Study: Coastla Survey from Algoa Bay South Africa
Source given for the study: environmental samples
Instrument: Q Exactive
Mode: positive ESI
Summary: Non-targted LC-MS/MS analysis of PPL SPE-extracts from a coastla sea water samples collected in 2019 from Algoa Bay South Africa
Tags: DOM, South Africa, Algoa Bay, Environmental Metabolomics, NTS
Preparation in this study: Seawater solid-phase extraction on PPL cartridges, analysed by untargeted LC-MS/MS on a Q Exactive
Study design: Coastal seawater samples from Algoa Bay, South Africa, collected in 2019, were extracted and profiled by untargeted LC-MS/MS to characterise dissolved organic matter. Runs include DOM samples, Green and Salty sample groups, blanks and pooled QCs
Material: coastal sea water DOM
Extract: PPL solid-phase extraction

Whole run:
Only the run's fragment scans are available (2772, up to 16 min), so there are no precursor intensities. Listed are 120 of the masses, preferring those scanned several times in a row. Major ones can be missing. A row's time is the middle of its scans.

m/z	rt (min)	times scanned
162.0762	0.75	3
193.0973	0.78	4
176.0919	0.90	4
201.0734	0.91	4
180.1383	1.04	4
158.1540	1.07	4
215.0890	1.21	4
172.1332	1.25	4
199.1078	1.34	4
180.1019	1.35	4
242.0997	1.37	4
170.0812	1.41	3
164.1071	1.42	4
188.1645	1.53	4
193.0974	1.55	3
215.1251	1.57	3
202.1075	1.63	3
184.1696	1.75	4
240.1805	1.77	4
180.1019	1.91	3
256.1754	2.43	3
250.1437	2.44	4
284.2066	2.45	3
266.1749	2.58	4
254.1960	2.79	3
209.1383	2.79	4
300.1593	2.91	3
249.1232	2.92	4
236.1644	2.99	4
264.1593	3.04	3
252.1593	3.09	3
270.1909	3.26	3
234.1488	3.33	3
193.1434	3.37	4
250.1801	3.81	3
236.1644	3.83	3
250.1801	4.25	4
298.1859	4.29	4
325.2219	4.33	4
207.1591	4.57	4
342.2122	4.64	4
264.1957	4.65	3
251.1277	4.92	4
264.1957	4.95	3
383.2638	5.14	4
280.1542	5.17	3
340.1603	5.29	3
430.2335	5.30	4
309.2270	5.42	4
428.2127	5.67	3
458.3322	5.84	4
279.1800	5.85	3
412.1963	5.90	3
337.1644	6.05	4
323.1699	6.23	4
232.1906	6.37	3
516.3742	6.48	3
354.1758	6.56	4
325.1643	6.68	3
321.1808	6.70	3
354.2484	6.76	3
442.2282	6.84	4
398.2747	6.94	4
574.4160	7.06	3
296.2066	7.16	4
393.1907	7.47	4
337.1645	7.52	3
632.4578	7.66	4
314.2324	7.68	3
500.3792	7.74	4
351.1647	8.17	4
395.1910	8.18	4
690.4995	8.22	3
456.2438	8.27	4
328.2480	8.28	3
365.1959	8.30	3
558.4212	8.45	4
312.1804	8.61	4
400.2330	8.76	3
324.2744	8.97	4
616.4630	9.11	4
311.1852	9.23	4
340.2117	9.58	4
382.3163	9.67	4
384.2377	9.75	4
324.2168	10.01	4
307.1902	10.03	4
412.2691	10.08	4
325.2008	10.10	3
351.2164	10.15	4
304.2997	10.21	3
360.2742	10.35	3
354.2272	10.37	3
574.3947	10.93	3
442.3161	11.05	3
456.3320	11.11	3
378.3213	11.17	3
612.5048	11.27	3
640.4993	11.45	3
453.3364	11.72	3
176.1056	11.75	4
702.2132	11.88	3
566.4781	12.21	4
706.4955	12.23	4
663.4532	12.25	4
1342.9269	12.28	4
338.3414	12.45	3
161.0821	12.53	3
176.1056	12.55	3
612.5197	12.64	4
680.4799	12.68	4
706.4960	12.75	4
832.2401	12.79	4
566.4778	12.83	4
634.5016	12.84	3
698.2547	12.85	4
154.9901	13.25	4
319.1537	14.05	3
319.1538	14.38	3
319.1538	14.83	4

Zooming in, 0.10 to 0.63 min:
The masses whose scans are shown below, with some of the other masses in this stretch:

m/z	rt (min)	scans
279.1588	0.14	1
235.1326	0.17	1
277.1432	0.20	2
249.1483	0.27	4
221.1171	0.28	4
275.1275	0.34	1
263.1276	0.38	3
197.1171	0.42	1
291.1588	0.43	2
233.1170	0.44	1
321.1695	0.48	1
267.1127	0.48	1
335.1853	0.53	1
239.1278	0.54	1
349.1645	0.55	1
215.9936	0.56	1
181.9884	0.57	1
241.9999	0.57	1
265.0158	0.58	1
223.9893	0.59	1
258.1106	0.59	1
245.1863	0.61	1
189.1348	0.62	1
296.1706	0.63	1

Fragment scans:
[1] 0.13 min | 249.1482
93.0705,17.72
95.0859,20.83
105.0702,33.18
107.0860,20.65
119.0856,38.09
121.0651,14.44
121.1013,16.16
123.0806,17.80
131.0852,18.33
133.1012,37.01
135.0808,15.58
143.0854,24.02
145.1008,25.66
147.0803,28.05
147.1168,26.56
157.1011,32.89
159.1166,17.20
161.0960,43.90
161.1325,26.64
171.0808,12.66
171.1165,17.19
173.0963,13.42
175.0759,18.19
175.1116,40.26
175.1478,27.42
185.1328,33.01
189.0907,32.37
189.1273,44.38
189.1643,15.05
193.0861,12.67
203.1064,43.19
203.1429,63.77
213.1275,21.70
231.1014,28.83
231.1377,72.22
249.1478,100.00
Ion C15H21O3+, likely [M+H]+ of C15H20O3; structure open.
Peak assignments:
249.1478 C15H21O3+ precursor
231.1377 C15H19O2+ (loss of H2O)
213.1275 C15H17O+ (loss of 2 H2O)
203.1429 C14H19O+ (loss of CH2O2)
203.1064 C13H15O2+ (loss of C2H6O)
193.0861 C11H13O3+ (loss of C4H8)
189.1273 C13H17O+ (loss of C2H4O2)
189.0907 C12H13O2+ (loss of C3H8O)
185.1328 C14H17+ (loss of CH2O2 + H2O)
175.1478 C13H19+ (loss of C2H2O3)
175.1116 C12H15O+ (loss of C3H6O2)
175.0759 C11H11O2+ (loss of C4H10O)
173.0963 C12H13O+ (loss of C3H8O2)
171.1165 C13H15+ (loss of C2H6O3)
171.0808 C12H11O+
161.1325 C12H17+ (loss of C3H4O3)
161.0960 C11H13O+ (loss of C4H8O2)
159.1166 C12H15+ (loss of C3H6O3)
157.1011 C12H13+ (loss of C3H8O3)
147.1168 C11H15+
147.0803 C10H11O+
143.0854 C11H11+
131.0852 C10H11+
123.0806 C8H11O+
121.0651 C8H9O+
119.0856 C9H11+
107.0860 C8H11+
105.0702 C8H9+
95.0859 C7H11+
93.0705 C7H9+

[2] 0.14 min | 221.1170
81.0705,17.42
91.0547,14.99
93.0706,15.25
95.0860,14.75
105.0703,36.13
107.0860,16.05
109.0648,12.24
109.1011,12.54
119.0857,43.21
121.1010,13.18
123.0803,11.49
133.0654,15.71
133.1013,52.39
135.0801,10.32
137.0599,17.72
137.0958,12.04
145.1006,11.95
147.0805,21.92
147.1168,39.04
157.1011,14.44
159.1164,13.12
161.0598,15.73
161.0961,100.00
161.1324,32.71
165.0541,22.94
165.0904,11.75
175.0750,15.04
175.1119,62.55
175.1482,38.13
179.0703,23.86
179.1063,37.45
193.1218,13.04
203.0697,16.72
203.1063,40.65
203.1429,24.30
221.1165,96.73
Ion formula C13H17O3+; adduct and structure open.
Peak assignments:
221.1165 C13H17O3+ precursor
203.1063 C13H15O2+ (loss of H2O)
193.1218 C12H17O2+ (loss of CO)
179.1063 C11H15O2+ (loss of C2H2O)
179.0703 C10H11O3+ (loss of C3H6)
175.1119 C12H15O+ (loss of CH2O2)
175.0750 C11H11O2+ (loss of C2H6O)
165.0904 C10H13O2+ (loss of C3H4O)
165.0541 C9H9O3+ (loss of C4H8)
161.0961 C11H13O+ (loss of C2H4O2)
161.0598 C10H9O2+ (loss of C3H8O)
159.1164 C12H15+ (loss of CH2O3)
157.1011 C12H13+ (loss of CH2O2 + H2O)
147.1168 C11H15+ (loss of C2H2O3)
147.0805 C10H11O+ (loss of C3H6O2)
137.0958 C9H13O+ (loss of C4H4O2)
137.0599 C8H9O2+ (loss of C5H8O)
133.0654 C9H9O+ (loss of C4H8O2)
123.0803 C8H11O+ (loss of C5H6O2)
119.0857 C9H11+
109.1011 C8H13+
109.0648 C7H9O+
107.0860 C8H11+
105.0703 C8H9+
95.0860 C7H11+
93.0706 C7H9+
91.0547 C7H7+
81.0705 C6H9+

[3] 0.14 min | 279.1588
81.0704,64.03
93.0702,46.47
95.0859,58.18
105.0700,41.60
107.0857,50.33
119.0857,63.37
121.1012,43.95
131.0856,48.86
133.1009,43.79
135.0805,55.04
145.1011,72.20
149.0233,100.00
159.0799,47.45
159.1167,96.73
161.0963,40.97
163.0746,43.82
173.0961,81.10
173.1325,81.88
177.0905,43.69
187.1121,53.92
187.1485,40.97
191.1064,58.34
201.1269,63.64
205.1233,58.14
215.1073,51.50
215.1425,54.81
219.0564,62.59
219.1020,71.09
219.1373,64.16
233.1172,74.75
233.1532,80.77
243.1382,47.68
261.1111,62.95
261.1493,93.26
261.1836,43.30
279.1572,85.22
Ion C16H23O4+, likely [M+H]+ of C16H22O4; structure open.
Peak assignments:
279.1572 C16H23O4+ precursor
261.1493 C16H21O3+ (loss of H2O)
243.1382 C16H19O2+ (loss of 2 H2O)
233.1532 C15H21O2+ (loss of CH2O2)
233.1172 C14H17O3+ (loss of C2H6O)
219.1373 C14H19O2+ (loss of C2H4O2)
219.1020 C13H15O3+ (loss of C3H8O)
215.1425 C15H19O+ (loss of CH2O2 + H2O)
215.1073 C14H15O2+
205.1233 C13H17O2+ (loss of C3H6O2)
201.1269 C14H17O+ (loss of C2H6O3)
191.1064 C12H15O2+ (loss of C4H8O2)
187.1485 C14H19+ (loss of C2H4O4)
187.1121 C13H15O+ (loss of C3H8O3)
177.0905 C11H13O2+
173.1325 C13H17+
173.0961 C12H13O+
163.0746 C10H11O2+
161.0963 C11H13O+
159.1167 C12H15+
159.0799 C11H11O+
149.0233 C8H5O3+
131.0856 C10H11+
119.0857 C9H11+
107.0857 C8H11+
105.0700 C8H9+
95.0859 C7H11+
93.0702 C7H9+
81.0704 C6H9+

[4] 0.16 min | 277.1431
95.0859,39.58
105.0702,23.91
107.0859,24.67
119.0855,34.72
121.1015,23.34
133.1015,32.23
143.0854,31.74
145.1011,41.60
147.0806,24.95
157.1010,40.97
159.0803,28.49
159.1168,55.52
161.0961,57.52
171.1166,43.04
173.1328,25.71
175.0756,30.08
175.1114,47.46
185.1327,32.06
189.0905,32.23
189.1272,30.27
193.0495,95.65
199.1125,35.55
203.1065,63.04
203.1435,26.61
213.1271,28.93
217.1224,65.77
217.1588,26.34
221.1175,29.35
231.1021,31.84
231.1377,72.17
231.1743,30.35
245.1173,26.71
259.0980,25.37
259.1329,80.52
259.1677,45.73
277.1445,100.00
Ion formula C16H21O4+; adduct and structure open.
Peak assignments:
277.1445 C16H21O4+ precursor
259.1329 C16H19O3+ (loss of H2O)
245.1173 C15H17O3+ (loss of CH4O)
231.1377 C15H19O2+ (loss of CH2O2)
231.1021 C14H15O3+ (loss of C2H6O)
221.1175 C13H17O3+ (loss of C3H4O)
217.1224 C14H17O2+ (loss of C2H4O2)
213.1271 C15H17O+ (loss of CH2O2 + H2O)
203.1435 C14H19O+ (loss of C2H2O3)
203.1065 C13H15O2+ (loss of C3H6O2)
199.1125 C14H15O+ (loss of C2H6O3)
193.0495 C10H9O4+ (loss of C6H12)
189.1272 C13H17O+ (loss of C3H4O3)
189.0905 C12H13O2+ (loss of C4H8O2)
185.1327 C14H17+ (loss of C2H4O4)
175.1114 C12H15O+
175.0756 C11H11O2+
173.1328 C13H17+
171.1166 C13H15+
161.0961 C11H13O+
159.1168 C12H15+
159.0803 C11H11O+
157.1010 C12H13+
147.0806 C10H11O+
143.0854 C11H11+
119.0855 C9H11+
107.0859 C8H11+
105.0702 C8H9+
95.0859 C7H11+

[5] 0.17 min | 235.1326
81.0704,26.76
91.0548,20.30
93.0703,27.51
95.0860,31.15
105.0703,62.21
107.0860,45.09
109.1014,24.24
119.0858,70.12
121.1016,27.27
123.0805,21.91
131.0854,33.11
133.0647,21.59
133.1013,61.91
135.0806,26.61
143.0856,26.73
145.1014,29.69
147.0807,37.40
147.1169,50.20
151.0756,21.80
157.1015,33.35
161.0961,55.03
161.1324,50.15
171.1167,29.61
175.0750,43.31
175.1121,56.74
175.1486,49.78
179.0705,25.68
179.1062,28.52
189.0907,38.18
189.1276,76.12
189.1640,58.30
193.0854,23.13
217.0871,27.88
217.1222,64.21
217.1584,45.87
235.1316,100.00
Ion formula C14H19O3+; adduct and structure open.
Peak assignments:
235.1316 C14H19O3+ precursor
217.1222 C14H17O2+ (loss of H2O)
193.0854 C11H13O3+ (loss of C3H6)
189.1276 C13H17O+ (loss of CH2O2)
189.0907 C12H13O2+ (loss of C2H6O)
179.1062 C11H15O2+ (loss of C3H4O)
179.0705 C10H11O3+ (loss of C4H8)
175.1121 C12H15O+ (loss of C2H4O2)
175.0750 C11H11O2+ (loss of C3H8O)
171.1167 C13H15+ (loss of CH2O2 + H2O)
161.1324 C12H17+ (loss of C2H2O3)
161.0961 C11H13O+ (loss of C3H6O2)
157.1015 C12H13+ (loss of C2H6O3)
151.0756 C9H11O2+ (loss of C5H8O)
147.1169 C11H15+ (loss of C3H4O3)
147.0807 C10H11O+ (loss of C4H8O2)
143.0856 C11H11+ (loss of C3H8O3)
133.0647 C9H9O+
131.0854 C10H11+
123.0805 C8H11O+
119.0858 C9H11+
109.1014 C8H13+
107.0860 C8H11+
105.0703 C8H9+
95.0860 C7H11+
93.0703 C7H9+
91.0548 C7H7+
81.0704 C6H9+

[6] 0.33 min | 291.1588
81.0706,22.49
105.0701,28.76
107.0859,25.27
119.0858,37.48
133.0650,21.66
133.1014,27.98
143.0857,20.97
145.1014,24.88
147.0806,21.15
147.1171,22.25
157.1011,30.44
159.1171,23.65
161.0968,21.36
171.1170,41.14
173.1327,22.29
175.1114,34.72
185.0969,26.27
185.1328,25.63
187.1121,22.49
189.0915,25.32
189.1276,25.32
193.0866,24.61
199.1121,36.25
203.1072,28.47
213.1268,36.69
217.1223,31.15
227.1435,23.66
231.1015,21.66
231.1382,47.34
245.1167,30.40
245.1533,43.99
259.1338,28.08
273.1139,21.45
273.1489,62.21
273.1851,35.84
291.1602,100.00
Ion formula C17H23O4+; adduct and structure open.
Peak assignments:
291.1602 C17H23O4+ precursor
273.1489 C17H21O3+ (loss of H2O)
259.1338 C16H19O3+ (loss of CH4O)
245.1533 C16H21O2+ (loss of CH2O2)
245.1167 C15H17O3+ (loss of C2H6O)
231.1382 C15H19O2+ (loss of C2H4O2)
231.1015 C14H15O3+ (loss of C3H8O)
227.1435 C16H19O+ (loss of CH2O2 + H2O)
217.1223 C14H17O2+ (loss of C3H6O2)
213.1268 C15H17O+ (loss of C2H6O3)
203.1072 C13H15O2+ (loss of C4H8O2)
199.1121 C14H15O+ (loss of C3H8O3)
193.0866 C11H13O3+ (loss of C6H10O)
189.1276 C13H17O+
189.0915 C12H13O2+
187.1121 C13H15O+
185.1328 C14H17+
185.0969 C13H13O+
175.1114 C12H15O+
173.1327 C13H17+
171.1170 C13H15+
161.0968 C11H13O+
159.1171 C12H15+
157.1011 C12H13+
147.1171 C11H15+
147.0806 C10H11O+
143.0857 C11H11+
133.0650 C9H9O+
119.0858 C9H11+
107.0859 C8H11+
105.0701 C8H9+
81.0706 C6H9+

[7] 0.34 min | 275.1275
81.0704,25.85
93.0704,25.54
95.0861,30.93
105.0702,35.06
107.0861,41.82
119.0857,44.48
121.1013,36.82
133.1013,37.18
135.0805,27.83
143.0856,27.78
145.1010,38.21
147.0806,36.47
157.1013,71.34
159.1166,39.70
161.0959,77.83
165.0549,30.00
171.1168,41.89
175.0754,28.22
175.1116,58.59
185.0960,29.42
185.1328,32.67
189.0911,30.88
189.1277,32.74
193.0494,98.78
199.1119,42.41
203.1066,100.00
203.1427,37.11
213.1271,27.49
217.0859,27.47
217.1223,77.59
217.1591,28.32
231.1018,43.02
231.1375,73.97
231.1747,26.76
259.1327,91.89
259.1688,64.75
Ion formula C16H19O4+; adduct and structure open.
Peak assignments:
231.1375 C15H19O2+ (loss of CO2)
231.1018 C14H15O3+ (loss of C2H4O)
217.1223 C14H17O2+ (loss of C2H2O2)
217.0859 C13H13O3+ (loss of C3H6O)
213.1271 C15H17O+ (loss of CH2O3)
203.1427 C14H19O+ (loss of C2O3)
203.1066 C13H15O2+ (loss of C3H4O2)
199.1119 C14H15O+ (loss of C2H4O3)
193.0494 C10H9O4+ (loss of C6H10)
189.1277 C13H17O+ (loss of C3H2O3)
189.0911 C12H13O2+ (loss of C4H6O2)
185.1328 C14H17+ (loss of C2H2O4)
185.0960 C13H13O+ (loss of C3H6O3)
175.1116 C12H15O+
175.0754 C11H11O2+
171.1168 C13H15+
165.0549 C9H9O3+
161.0959 C11H13O+
159.1166 C12H15+
157.1013 C12H13+
147.0806 C10H11O+
143.0856 C11H11+
119.0857 C9H11+
107.0861 C8H11+
105.0702 C8H9+
95.0861 C7H11+
93.0704 C7H9+
81.0704 C6H9+

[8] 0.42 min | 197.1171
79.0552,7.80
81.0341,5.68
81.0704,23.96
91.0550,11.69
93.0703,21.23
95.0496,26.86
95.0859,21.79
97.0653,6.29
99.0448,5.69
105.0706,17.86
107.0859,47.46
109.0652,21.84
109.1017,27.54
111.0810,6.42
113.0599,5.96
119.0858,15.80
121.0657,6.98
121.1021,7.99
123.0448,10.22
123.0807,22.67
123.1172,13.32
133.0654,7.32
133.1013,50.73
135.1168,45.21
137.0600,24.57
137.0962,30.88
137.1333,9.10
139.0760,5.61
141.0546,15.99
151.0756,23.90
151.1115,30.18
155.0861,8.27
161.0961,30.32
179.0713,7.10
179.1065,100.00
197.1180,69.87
Level 3: C11H16O3 | [M+H]+ | Loliolide or isomer | CC1(C)CC(O)CC2(C)OC(=O)C=C12.
Peak assignments:
197.1180 C11H17O3+ precursor
179.1065 C11H15O2+ (loss of H2O)
161.0961 C11H13O+ (loss of 2 H2O)
151.1115 C10H15O+ (loss of CH2O2)
151.0756 C9H11O2+ (loss of C2H6O)
137.0962 C9H13O+ (loss of C2H4O2)
137.0600 C8H9O2+ (loss of C3H8O)
135.1168 C10H15+ (loss of CH2O3)
123.1172 C9H15+ (loss of C2H2O3)
123.0807 C8H11O+ (loss of C3H6O2)
123.0448 C7H7O2+ (loss of C4H10O)
121.0657 C8H9O+ (loss of C3H8O2)
119.0858 C9H11+ (loss of C2H6O3)
113.0599 C6H9O2+ (loss of C5H8O)
109.1017 C8H13+ (loss of C3H4O3)
109.0652 C7H9O+ (loss of C4H8O2)
107.0859 C8H11+ (loss of C3H6O3)
105.0706 C8H9+ (loss of C3H8O3)
99.0448 C5H7O2+ (loss of C6H10O)
95.0859 C7H11+
95.0496 C6H7O+
93.0703 C7H9+
91.0550 C7H7+
81.0704 C6H9+
79.0552 C6H7+

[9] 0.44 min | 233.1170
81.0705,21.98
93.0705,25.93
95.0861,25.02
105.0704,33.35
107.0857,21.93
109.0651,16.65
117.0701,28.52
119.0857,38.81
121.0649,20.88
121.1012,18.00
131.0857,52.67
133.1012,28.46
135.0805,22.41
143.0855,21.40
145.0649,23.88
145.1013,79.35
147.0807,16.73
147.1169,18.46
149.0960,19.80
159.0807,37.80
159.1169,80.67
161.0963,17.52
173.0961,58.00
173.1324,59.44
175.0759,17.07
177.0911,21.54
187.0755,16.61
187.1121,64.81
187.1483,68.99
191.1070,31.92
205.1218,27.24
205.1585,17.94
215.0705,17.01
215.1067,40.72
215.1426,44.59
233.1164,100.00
Ion formula C14H17O3+; adduct and structure open.
Peak assignments:
233.1164 C14H17O3+ precursor
215.1067 C14H15O2+ (loss of H2O)
205.1218 C13H17O2+ (loss of CO)
191.1070 C12H15O2+ (loss of C2H2O)
187.1121 C13H15O+ (loss of CH2O2)
187.0755 C12H11O2+ (loss of C2H6O)
177.0911 C11H13O2+ (loss of C3H4O)
175.0759 C11H11O2+ (loss of C3H6O)
173.0961 C12H13O+ (loss of C2H4O2)
161.0963 C11H13O+ (loss of C3H4O2)
159.1169 C12H15+ (loss of C2H2O3)
159.0807 C11H11O+ (loss of C3H6O2)
149.0960 C10H13O+ (loss of C4H4O2)
147.1169 C11H15+ (loss of C3H2O3)
147.0807 C10H11O+ (loss of C4H6O2)
145.0649 C10H9O+ (loss of C4H8O2)
143.0855 C11H11+ (loss of C3H6O3)
131.0857 C10H11+
121.0649 C8H9O+
119.0857 C9H11+
117.0701 C9H9+
109.0651 C7H9O+
107.0857 C8H11+
105.0704 C8H9+
95.0861 C7H11+
93.0705 C7H9+
81.0705 C6H9+

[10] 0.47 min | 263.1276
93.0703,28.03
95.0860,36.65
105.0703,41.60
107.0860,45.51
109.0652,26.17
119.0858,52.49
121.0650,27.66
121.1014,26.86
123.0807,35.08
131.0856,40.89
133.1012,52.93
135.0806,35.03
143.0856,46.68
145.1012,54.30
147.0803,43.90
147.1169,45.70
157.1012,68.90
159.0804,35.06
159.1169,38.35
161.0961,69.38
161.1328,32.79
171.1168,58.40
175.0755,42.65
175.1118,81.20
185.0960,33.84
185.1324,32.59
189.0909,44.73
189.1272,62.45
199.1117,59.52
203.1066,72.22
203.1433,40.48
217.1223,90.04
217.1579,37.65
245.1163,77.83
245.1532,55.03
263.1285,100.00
Ion formula C15H19O4+; adduct and structure open.
Peak assignments:
263.1285 C15H19O4+ precursor
217.1223 C14H17O2+ (loss of CH2O2)
203.1066 C13H15O2+ (loss of C2H4O2)
199.1117 C14H15O+ (loss of CH2O2 + H2O)
189.1272 C13H17O+ (loss of C2H2O3)
189.0909 C12H13O2+ (loss of C3H6O2)
185.1324 C14H17+ (loss of CH2O4)
185.0960 C13H13O+ (loss of C2H6O3)
175.1118 C12H15O+ (loss of C3H4O3)
175.0755 C11H11O2+ (loss of C4H8O2)
171.1168 C13H15+ (loss of C2H4O4)
161.1328 C12H17+
161.0961 C11H13O+
159.1169 C12H15+
159.0804 C11H11O+
157.1012 C12H13+
147.1169 C11H15+
147.0803 C10H11O+
143.0856 C11H11+
131.0856 C10H11+
123.0807 C8H11O+
121.0650 C8H9O+
119.0858 C9H11+
109.0652 C7H9O+
107.0860 C8H11+
105.0703 C8H9+
95.0860 C7H11+
93.0703 C7H9+

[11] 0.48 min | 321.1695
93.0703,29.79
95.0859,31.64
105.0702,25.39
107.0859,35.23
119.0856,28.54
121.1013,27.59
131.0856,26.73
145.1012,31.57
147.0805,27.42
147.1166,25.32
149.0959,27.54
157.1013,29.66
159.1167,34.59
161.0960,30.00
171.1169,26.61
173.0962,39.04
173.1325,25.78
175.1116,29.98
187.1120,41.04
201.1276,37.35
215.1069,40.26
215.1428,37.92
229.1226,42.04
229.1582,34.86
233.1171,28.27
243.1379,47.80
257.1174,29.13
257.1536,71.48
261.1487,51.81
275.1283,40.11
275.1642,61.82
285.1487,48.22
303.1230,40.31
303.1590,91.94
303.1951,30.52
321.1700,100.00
Ion C18H25O5+, likely [M+H]+ of C18H24O5; structure open.
Peak assignments:
321.1700 C18H25O5+ precursor
303.1590 C18H23O4+ (loss of H2O)
285.1487 C18H21O3+ (loss of 2 H2O)
275.1642 C17H23O3+ (loss of CH2O2)
275.1283 C16H19O4+ (loss of C2H6O)
261.1487 C16H21O3+ (loss of C2H4O2)
257.1536 C17H21O2+ (loss of CH2O2 + H2O)
257.1174 C16H17O3+
243.1379 C16H19O2+ (loss of C2H6O3)
233.1171 C14H17O3+ (loss of C4H8O2)
229.1582 C16H21O+ (loss of C2H4O4)
229.1226 C15H17O2+ (loss of C3H8O3)
215.1428 C15H19O+
215.1069 C14H15O2+
201.1276 C14H17O+
187.1120 C13H15O+
175.1116 C12H15O+
173.1325 C13H17+
173.0962 C12H13O+
171.1169 C13H15+
161.0960 C11H13O+
159.1167 C12H15+
157.1013 C12H13+
149.0959 C10H13O+
147.1166 C11H15+
147.0805 C10H11O+
131.0856 C10H11+
119.0856 C9H11+
107.0859 C8H11+
105.0702 C8H9+
95.0859 C7H11+
93.0703 C7H9+

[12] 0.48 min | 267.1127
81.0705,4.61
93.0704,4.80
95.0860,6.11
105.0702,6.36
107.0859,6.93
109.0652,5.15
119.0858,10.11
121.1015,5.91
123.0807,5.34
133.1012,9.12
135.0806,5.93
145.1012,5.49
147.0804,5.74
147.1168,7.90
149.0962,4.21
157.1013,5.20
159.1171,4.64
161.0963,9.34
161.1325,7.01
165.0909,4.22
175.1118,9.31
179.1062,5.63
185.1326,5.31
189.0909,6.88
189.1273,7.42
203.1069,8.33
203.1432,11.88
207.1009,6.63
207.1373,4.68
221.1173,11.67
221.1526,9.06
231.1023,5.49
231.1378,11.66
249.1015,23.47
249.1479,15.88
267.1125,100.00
Mass differences fit H2O to 249.1015. Fragments with one fitting formula: 161.1325 C12H17+, 157.1013 C12H13+, 149.0962 C10H13O+, 147.1168 C11H15+, 123.0807 C8H11O+, 119.0858 C9H11+, 109.0652 C7H9O+, 107.0859 C8H11+, 105.0702 C8H9+, 95.0860 C7H11+, 93.0704 C7H9+.

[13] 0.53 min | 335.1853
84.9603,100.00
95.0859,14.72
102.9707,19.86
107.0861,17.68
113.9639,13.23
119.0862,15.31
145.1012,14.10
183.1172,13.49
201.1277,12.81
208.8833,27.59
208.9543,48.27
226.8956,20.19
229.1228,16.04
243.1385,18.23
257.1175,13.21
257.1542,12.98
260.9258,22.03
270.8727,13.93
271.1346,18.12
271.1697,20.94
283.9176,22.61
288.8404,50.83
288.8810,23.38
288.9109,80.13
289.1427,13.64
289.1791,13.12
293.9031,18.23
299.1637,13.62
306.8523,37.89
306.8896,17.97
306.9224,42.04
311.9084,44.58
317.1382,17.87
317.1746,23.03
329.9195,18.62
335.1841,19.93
Ion formula C19H27O5+; adduct and structure open. This scan alone may not settle the call. Much of the strong signal is not assigned to this ion.

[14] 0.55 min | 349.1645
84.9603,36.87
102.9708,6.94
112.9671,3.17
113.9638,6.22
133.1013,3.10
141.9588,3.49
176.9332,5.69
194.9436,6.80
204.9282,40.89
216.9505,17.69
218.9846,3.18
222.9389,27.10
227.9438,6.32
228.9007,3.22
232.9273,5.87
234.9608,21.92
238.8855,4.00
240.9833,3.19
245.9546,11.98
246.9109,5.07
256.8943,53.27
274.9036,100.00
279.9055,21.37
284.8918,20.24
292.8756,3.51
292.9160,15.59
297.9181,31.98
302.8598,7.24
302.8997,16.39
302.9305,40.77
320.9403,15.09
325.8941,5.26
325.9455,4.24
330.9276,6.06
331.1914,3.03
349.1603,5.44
Ion formula C19H25O6+; adduct and structure open. This scan alone may not settle the call. Much of the strong signal is not assigned to this ion.

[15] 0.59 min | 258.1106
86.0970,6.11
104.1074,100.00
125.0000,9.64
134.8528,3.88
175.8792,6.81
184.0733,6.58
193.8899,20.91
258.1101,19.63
Ion formula C8H21NO6P+; adduct and structure open.
Peak assignments:
258.1101 C8H21NO6P+ precursor
184.0733 C5H15NO4P+ (loss of C3H6O2)
125.0000 C2H6O4P+
104.1074 C5H14NO+
86.0970 C5H12N+

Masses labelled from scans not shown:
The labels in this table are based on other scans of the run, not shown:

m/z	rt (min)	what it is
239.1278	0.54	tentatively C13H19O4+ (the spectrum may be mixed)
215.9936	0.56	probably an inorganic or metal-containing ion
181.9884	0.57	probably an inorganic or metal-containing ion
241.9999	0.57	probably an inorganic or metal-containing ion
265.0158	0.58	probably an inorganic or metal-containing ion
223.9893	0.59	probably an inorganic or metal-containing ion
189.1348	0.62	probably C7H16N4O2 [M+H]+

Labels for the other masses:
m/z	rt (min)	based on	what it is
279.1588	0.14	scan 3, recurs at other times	probably C16H22O4 [M+H]+ (perhaps background, or a peak's tail)
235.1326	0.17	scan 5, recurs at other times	C14H19O3+ (perhaps background, or a peak's tail)
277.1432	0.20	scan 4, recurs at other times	C16H21O4+ (perhaps background, or a peak's tail)
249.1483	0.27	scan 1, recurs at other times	probably C15H20O3 [M+H]+ (perhaps background, or a peak's tail)
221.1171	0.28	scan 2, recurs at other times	C13H17O3+ (perhaps background, or a peak's tail)
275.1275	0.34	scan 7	C16H19O4+
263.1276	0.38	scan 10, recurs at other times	C15H19O4+ (perhaps background, or a peak's tail)
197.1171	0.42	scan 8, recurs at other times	tentatively Loliolide or an isomer, C11H16O3 [M+H]+ (perhaps background, or a peak's tail)
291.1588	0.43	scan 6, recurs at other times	C17H23O4+ (perhaps background, or a peak's tail)
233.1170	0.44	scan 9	C14H17O3+
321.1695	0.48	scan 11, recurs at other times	probably C18H24O5 [M+H]+ (perhaps background, or a peak's tail)
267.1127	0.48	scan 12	unlabelled
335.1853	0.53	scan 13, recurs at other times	probably C19H27O5+ (the spectrum may be mixed) (perhaps background, or a peak's tail)
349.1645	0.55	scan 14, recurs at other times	probably C19H25O6+ (the spectrum may be mixed) (perhaps background, or a peak's tail)
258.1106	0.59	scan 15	C8H21NO6P+
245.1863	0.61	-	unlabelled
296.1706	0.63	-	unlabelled